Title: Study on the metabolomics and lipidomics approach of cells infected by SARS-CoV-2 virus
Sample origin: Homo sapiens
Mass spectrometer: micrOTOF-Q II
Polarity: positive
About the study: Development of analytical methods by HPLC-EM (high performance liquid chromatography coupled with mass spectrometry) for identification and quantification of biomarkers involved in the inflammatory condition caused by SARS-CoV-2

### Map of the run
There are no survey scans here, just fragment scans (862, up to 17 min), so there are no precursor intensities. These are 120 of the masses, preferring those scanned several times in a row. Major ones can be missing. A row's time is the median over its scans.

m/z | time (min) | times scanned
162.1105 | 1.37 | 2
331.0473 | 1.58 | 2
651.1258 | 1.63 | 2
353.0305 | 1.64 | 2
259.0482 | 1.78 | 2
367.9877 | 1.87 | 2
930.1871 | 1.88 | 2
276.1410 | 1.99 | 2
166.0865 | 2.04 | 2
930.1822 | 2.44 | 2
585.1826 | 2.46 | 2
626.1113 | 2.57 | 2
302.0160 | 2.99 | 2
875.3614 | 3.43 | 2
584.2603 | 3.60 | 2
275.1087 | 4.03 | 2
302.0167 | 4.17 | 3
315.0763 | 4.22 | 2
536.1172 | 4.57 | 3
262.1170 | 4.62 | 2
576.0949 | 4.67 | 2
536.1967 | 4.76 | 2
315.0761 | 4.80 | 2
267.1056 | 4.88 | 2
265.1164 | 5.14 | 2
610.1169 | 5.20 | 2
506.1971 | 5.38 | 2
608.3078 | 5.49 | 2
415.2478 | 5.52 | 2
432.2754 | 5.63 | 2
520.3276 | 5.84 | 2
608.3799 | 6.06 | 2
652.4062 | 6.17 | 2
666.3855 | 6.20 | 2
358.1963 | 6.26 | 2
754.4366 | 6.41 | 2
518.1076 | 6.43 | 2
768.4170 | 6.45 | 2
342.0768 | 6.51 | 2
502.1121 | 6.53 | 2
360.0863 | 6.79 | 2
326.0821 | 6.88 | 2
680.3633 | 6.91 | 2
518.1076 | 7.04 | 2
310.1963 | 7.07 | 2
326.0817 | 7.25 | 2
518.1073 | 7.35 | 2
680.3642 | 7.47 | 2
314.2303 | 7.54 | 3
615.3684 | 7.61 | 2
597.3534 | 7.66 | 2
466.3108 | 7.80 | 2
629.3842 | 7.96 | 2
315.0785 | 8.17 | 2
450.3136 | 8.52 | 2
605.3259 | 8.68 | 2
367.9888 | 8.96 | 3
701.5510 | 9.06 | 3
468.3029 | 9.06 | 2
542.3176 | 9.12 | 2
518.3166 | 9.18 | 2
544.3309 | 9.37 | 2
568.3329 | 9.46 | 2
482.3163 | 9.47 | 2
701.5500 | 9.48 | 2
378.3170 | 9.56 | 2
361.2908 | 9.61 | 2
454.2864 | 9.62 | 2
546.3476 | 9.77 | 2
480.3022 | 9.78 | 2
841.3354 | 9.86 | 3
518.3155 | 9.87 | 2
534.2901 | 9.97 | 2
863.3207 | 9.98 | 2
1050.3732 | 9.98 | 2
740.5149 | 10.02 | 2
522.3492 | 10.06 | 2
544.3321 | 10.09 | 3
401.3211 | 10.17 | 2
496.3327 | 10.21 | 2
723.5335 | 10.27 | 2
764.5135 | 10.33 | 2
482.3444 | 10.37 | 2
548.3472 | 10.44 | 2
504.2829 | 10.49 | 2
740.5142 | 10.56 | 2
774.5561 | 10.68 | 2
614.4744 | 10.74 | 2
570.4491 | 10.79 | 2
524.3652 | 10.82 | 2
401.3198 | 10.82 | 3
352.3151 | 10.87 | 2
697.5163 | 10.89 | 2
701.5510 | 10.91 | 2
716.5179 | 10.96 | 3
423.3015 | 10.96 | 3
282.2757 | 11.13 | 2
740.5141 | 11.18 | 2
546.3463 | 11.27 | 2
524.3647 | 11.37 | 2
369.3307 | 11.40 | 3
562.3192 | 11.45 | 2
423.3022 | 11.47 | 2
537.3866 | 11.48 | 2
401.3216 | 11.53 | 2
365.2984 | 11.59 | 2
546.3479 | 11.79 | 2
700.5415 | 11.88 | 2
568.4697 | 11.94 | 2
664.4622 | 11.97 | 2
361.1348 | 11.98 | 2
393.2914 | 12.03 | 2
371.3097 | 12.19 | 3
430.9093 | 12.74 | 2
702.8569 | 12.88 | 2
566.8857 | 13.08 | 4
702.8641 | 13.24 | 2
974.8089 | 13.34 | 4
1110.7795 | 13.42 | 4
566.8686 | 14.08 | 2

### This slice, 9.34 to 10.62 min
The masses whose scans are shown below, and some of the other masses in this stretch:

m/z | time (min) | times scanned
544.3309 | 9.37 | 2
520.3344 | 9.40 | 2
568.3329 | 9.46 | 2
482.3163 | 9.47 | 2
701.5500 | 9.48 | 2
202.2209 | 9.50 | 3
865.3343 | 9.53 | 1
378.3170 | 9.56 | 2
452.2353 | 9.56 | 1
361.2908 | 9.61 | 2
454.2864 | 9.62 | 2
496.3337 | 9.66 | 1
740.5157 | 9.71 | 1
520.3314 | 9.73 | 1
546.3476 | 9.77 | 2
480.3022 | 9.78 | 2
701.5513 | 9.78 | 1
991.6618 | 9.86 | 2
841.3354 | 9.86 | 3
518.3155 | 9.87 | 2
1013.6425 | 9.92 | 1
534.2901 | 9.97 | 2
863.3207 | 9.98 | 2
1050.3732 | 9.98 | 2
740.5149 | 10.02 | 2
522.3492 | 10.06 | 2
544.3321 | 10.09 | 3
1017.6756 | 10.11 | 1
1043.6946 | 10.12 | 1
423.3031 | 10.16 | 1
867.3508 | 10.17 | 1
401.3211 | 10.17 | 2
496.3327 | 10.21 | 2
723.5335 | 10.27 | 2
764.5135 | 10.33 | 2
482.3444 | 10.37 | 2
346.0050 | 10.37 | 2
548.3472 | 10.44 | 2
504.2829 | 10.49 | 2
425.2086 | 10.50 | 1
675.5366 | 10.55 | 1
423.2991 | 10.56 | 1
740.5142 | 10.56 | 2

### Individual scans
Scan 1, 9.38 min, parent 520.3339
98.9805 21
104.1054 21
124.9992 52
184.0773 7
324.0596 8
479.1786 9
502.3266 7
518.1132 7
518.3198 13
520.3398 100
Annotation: Ion formula C26H51NO7P+; adduct and structure open. (p = 0.92). Likely class: Glycerophospholipids.
Peak assignments: 104.1054 C5H14NO+ | 124.9992 C2H6O4P+ | 502.3266 C26H49NO6P+ | 520.3398 precursor

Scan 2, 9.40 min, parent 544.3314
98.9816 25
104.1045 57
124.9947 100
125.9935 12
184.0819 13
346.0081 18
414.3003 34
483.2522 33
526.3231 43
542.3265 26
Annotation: Mass differences fit H2O to 526.3231. No confident formula. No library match.

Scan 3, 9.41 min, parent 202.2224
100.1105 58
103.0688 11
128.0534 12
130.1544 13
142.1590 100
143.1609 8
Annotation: No confident formula. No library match.

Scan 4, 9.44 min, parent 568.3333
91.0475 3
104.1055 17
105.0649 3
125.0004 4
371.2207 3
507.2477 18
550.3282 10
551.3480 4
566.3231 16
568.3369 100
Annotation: Ion formula C30H51NO7P+; adduct and structure open. A better scan would help confirm this.

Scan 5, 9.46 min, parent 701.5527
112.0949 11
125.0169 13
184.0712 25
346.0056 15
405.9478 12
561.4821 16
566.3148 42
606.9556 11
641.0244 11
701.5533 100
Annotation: Fragments are those of a sphingomyelin. Mass fits SM 34:2;O2, C39H77N2O6P, as [M+H]+.
Peak assignments: 184.0712 C5H15NO4P+ | 701.5533 precursor

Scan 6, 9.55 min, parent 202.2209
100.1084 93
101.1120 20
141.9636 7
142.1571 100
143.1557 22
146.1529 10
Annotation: No confident formula. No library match.

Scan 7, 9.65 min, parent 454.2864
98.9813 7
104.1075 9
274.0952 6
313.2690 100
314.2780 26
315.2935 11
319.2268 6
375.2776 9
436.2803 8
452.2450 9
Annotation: LPE 16:0, C21H44NO7P, [M+H]+; lysophosphatidylethanolamine by its class-specific fragments.
Peak assignments: 319.2268 C20H31O3+ | 436.2803 C21H43NO6P+

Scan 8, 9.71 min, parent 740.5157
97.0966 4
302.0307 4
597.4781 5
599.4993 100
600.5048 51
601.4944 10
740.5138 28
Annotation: [M+H]+ of PE 36:4, C41H74NO8P (rule-based lipid annotation). Only the total of carbons and double bonds is known.
Peak assignments: 599.4993 C39H67O4+ | 600.5048 C35H71NO4P+ | 740.5138 precursor

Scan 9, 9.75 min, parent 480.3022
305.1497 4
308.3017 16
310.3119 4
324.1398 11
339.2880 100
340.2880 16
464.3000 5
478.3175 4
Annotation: Lipid: LPE 18:1 (C23H46NO7P, [M+H]+). The chain is known only by its carbons and double bonds.
Peak assignments: 305.1497 C14H26O5P+ | 339.2880 C21H39O3+

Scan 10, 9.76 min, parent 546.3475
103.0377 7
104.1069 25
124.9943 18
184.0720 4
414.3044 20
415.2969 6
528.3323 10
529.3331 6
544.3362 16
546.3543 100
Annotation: Low-mass fragments fit 104.1069 C5H14NO+, 103.0377 C4H7O3+. Possible markers: 104.1069 (choline). No confident formula. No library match.

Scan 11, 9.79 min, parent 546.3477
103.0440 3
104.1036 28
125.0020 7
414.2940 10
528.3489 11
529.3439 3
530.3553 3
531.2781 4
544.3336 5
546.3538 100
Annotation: Best ion formula, uncertain: C26H54NNaO7P+.

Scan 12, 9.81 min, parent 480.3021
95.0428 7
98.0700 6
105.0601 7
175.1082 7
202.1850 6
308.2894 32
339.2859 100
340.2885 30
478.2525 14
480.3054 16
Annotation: Fragments are those of a lysophosphatidylethanolamine. Mass fits LPE 18:1, C23H46NO7P, as [M+H]+. Double-bond position and branching are not determined.
Peak assignments: 339.2859 C21H39O3+ | 480.3054 precursor

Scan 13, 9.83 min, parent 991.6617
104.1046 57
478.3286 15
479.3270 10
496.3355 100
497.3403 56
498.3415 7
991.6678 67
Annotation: Ion formula C48H101N2O14P2+; adduct and structure open. (p = 0.98).
Peak assignments: 496.3355 C24H51NO7P+ | 991.6678 precursor

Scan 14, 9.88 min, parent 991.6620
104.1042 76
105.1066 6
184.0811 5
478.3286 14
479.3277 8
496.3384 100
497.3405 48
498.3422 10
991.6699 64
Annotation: Best ion formula, uncertain: C48H101N2O14P2+. (p = 0.82).
Peak assignments: 184.0811 C5H14NO6+ | 991.6699 precursor

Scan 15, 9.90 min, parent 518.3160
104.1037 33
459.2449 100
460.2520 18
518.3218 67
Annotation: Probably LPC 16:0, C24H50NO7P, as [M+Na]+. (p = 0.76).
Peak assignments: 459.2449 C21H41NaO7P+ | 518.3218 precursor

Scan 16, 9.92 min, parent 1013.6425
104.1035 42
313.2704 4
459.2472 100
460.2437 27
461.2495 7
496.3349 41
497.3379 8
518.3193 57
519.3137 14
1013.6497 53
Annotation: Elutes with scan 15, and the two masses fit one molecule, C24H50NO7P, as [M+Na]+ there and [2M+Na]+ here. The ion is then C48H100N2NaO14P2+.

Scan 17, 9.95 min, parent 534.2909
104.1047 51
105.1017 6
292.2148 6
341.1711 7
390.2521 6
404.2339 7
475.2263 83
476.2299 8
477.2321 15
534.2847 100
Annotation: Low-mass fragments fit 105.1017 C4H13N2O+. No confident formula. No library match.

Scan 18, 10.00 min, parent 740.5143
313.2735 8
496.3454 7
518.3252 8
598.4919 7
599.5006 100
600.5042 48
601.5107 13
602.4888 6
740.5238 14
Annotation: Fragments are those of a phosphatidylethanolamine. Mass fits PE 36:4, C41H74NO8P, as [M+H]+. Only the total of carbons and double bonds is known.
Peak assignments: 313.2735 C19H37O3+ | 598.4919 C35H69NO4P+ | 599.5006 C39H67O4+ | 602.4888 C34H69NO5P+ | 740.5238 precursor

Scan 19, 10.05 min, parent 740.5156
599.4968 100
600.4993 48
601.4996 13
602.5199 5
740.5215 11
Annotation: PE 36:4, C41H74NO8P, [M+H]+; phosphatidylethanolamine by its class-specific fragments. Sum composition; the individual chains are not resolved.
Peak assignments: 599.4968 C39H67O4+ | 740.5215 precursor

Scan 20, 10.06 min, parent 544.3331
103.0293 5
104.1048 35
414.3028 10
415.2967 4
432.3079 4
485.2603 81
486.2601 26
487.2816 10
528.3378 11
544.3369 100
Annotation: Best ion formula, uncertain: C26H52NNaO7P+.

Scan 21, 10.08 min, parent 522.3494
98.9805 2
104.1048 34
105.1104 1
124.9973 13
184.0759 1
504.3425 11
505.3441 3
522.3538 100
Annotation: Ion formula C26H53NO7P+; adduct and structure open. Another ion of the same compound would help confirm this.

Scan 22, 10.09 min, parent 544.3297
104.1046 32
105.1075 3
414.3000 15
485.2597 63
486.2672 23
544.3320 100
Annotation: Ion C26H52NNaO7P+, likely [M+Na]+ of C26H52NO7P; structure open. (p = 0.80).
Peak assignments: 485.2597 C23H43NaO7P+ | 544.3320 precursor

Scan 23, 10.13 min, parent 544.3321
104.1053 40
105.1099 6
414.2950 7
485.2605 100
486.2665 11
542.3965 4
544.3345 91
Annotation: Ion C26H52NNaO7P+, likely [M+Na]+ of C26H52NO7P; structure open. (p = 0.80).
Peak assignments: 104.1053 C5H14NO+ | 485.2605 C23H43NaO7P+ | 544.3345 precursor

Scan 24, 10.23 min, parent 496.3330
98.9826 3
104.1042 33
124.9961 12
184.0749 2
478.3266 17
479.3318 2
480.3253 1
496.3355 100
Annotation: Ion formula C24H51NO7P+; adduct and structure open.

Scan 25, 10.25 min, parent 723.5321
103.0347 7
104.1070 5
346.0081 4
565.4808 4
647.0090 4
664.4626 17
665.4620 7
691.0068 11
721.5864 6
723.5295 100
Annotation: Mass differences fit C3H9N to 664.4626. Low-mass fragments fit 104.1070 C5H14NO+. Possible markers: 104.1070 (choline). No confident formula. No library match.

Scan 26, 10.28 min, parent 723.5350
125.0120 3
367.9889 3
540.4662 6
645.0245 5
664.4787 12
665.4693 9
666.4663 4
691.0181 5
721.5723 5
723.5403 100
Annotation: Best ion formula, uncertain: C39H77N2NaO6P+. Another ion of the same compound would help confirm this.

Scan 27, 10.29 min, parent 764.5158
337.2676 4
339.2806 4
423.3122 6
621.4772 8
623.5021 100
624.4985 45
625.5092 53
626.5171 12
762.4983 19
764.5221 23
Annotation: PE 38:6, C43H74NO8P, [M+H]+; phosphatidylethanolamine by its class-specific fragments. Sum composition; the individual chains are not resolved.
Peak assignments: 623.5021 C41H67O4+ | 764.5221 precursor

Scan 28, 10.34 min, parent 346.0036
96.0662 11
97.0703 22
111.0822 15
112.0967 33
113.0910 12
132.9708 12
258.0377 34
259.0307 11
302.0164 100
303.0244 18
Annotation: Mass differences fit CO2 to 302.0164. No confident formula. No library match.

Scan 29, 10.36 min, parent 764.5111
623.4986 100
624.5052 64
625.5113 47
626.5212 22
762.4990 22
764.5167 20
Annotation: Ion formula C43H75NO8P+; adduct and structure open. (p = 0.99).
Peak assignments: 623.4986 C41H67O4+ | 625.5113 C41H69O4+ | 764.5167 precursor

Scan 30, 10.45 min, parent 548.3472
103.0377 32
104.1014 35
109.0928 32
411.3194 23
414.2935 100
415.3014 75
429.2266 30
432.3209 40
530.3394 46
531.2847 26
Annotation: Best ion formula, uncertain: C26H56NNaO5PS+.

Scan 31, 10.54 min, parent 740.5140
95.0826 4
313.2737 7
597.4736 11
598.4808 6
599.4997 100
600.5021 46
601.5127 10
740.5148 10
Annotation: Fragments are those of a phosphatidylethanolamine. Mass fits PE 36:4, C41H74NO8P, as [M+H]+.
Peak assignments: 313.2737 C19H37O3+ | 599.4997 C39H67O4+ | 601.5127 C39H69O4+ | 740.5148 precursor

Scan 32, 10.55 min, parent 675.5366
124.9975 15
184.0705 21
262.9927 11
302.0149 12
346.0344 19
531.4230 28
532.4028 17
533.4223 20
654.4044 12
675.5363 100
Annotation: SM 32:1;O2, C37H75N2O6P, [M+H]+; sphingomyelin by its class-specific fragments.
Peak assignments: 124.9975 C4HN2O3+ | 531.4230 C29H60N2O4P+ | 675.5363 precursor

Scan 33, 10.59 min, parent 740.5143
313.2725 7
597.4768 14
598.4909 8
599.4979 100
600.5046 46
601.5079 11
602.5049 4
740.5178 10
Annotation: Fragments are those of a phosphatidylethanolamine. Mass fits PE 36:4, C41H74NO8P, as [M+H]+. Only the total of carbons and double bonds is known.
Peak assignments: 313.2725 C19H37O3+ | 598.4909 C35H69NO4P+ | 599.4979 C39H67O4+ | 600.5046 C35H71NO4P+

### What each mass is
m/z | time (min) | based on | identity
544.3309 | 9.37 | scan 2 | unassigned
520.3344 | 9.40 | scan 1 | C26H51NO7P+
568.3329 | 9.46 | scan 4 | probably C30H51NO7P+
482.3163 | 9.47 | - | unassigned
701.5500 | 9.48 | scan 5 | SM 34:2;O2, C39H77N2O6P [M+H]+
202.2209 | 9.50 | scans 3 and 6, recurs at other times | unassigned (perhaps background, or a peak's tail)
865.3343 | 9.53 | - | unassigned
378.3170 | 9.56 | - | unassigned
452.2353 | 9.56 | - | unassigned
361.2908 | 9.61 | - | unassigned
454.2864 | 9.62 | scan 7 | LPE 16:0, C21H44NO7P [M+H]+
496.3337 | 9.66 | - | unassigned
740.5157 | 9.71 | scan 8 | PE 36:4, C41H74NO8P [M+H]+
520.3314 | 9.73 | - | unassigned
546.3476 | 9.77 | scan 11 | tentatively C26H54NNaO7P+
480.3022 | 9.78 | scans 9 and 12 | LPE 18:1, C23H46NO7P [M+H]+
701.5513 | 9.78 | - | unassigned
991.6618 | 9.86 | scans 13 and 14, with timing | probably [2M+H]+ of the molecule that gives 518.3155 (likely LPC 16:0)
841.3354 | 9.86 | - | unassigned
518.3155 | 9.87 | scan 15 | likely LPC 16:0, C24H50NO7P [M+Na]+
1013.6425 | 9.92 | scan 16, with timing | probably [2M+Na]+ of the molecule that gives 518.3155 (likely LPC 16:0)
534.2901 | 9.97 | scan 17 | unassigned
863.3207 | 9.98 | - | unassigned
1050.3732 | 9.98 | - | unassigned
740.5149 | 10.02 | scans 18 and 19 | PE 36:4, C41H74NO8P [M+H]+
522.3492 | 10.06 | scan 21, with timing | probably [M+H]+ of the molecule that gives 544.3321 (C26H52NO7P)
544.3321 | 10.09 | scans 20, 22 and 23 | probably C26H52NO7P [M+Na]+
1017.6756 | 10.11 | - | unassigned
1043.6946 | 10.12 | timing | probably [2M+H]+ of the molecule that gives 544.3321 (C26H52NO7P)
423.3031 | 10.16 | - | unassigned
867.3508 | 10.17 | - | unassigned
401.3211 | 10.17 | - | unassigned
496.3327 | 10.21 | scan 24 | probably C24H51NO7P+
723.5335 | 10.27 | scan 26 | tentatively C39H77N2NaO6P+
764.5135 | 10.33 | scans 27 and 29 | PE 38:6, C43H74NO8P [M+H]+
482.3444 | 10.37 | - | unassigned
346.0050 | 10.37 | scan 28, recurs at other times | unassigned (perhaps background, or a peak's tail)
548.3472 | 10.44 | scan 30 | tentatively C26H56NNaO5PS+
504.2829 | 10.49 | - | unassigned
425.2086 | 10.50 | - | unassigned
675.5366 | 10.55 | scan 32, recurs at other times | SM 32:1;O2, C37H75N2O6P [M+H]+ (perhaps background, or a peak's tail)
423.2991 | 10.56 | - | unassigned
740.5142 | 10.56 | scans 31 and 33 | PE 36:4, C41H74NO8P [M+H]+

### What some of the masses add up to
- At 9.87 min, 3 masses probably come from one molecule, likely LPC 16:0 (C24H50NO7P): 518.3155 [M+Na]+, 991.6618 [2M+H]+ and 1013.6425 [2M+Na]+.
- At 10.09 min, 3 masses probably come from one molecule, C26H52NO7P: 544.3321 [M+Na]+, 522.3492 [M+H]+ and 1043.6946 [2M+H]+.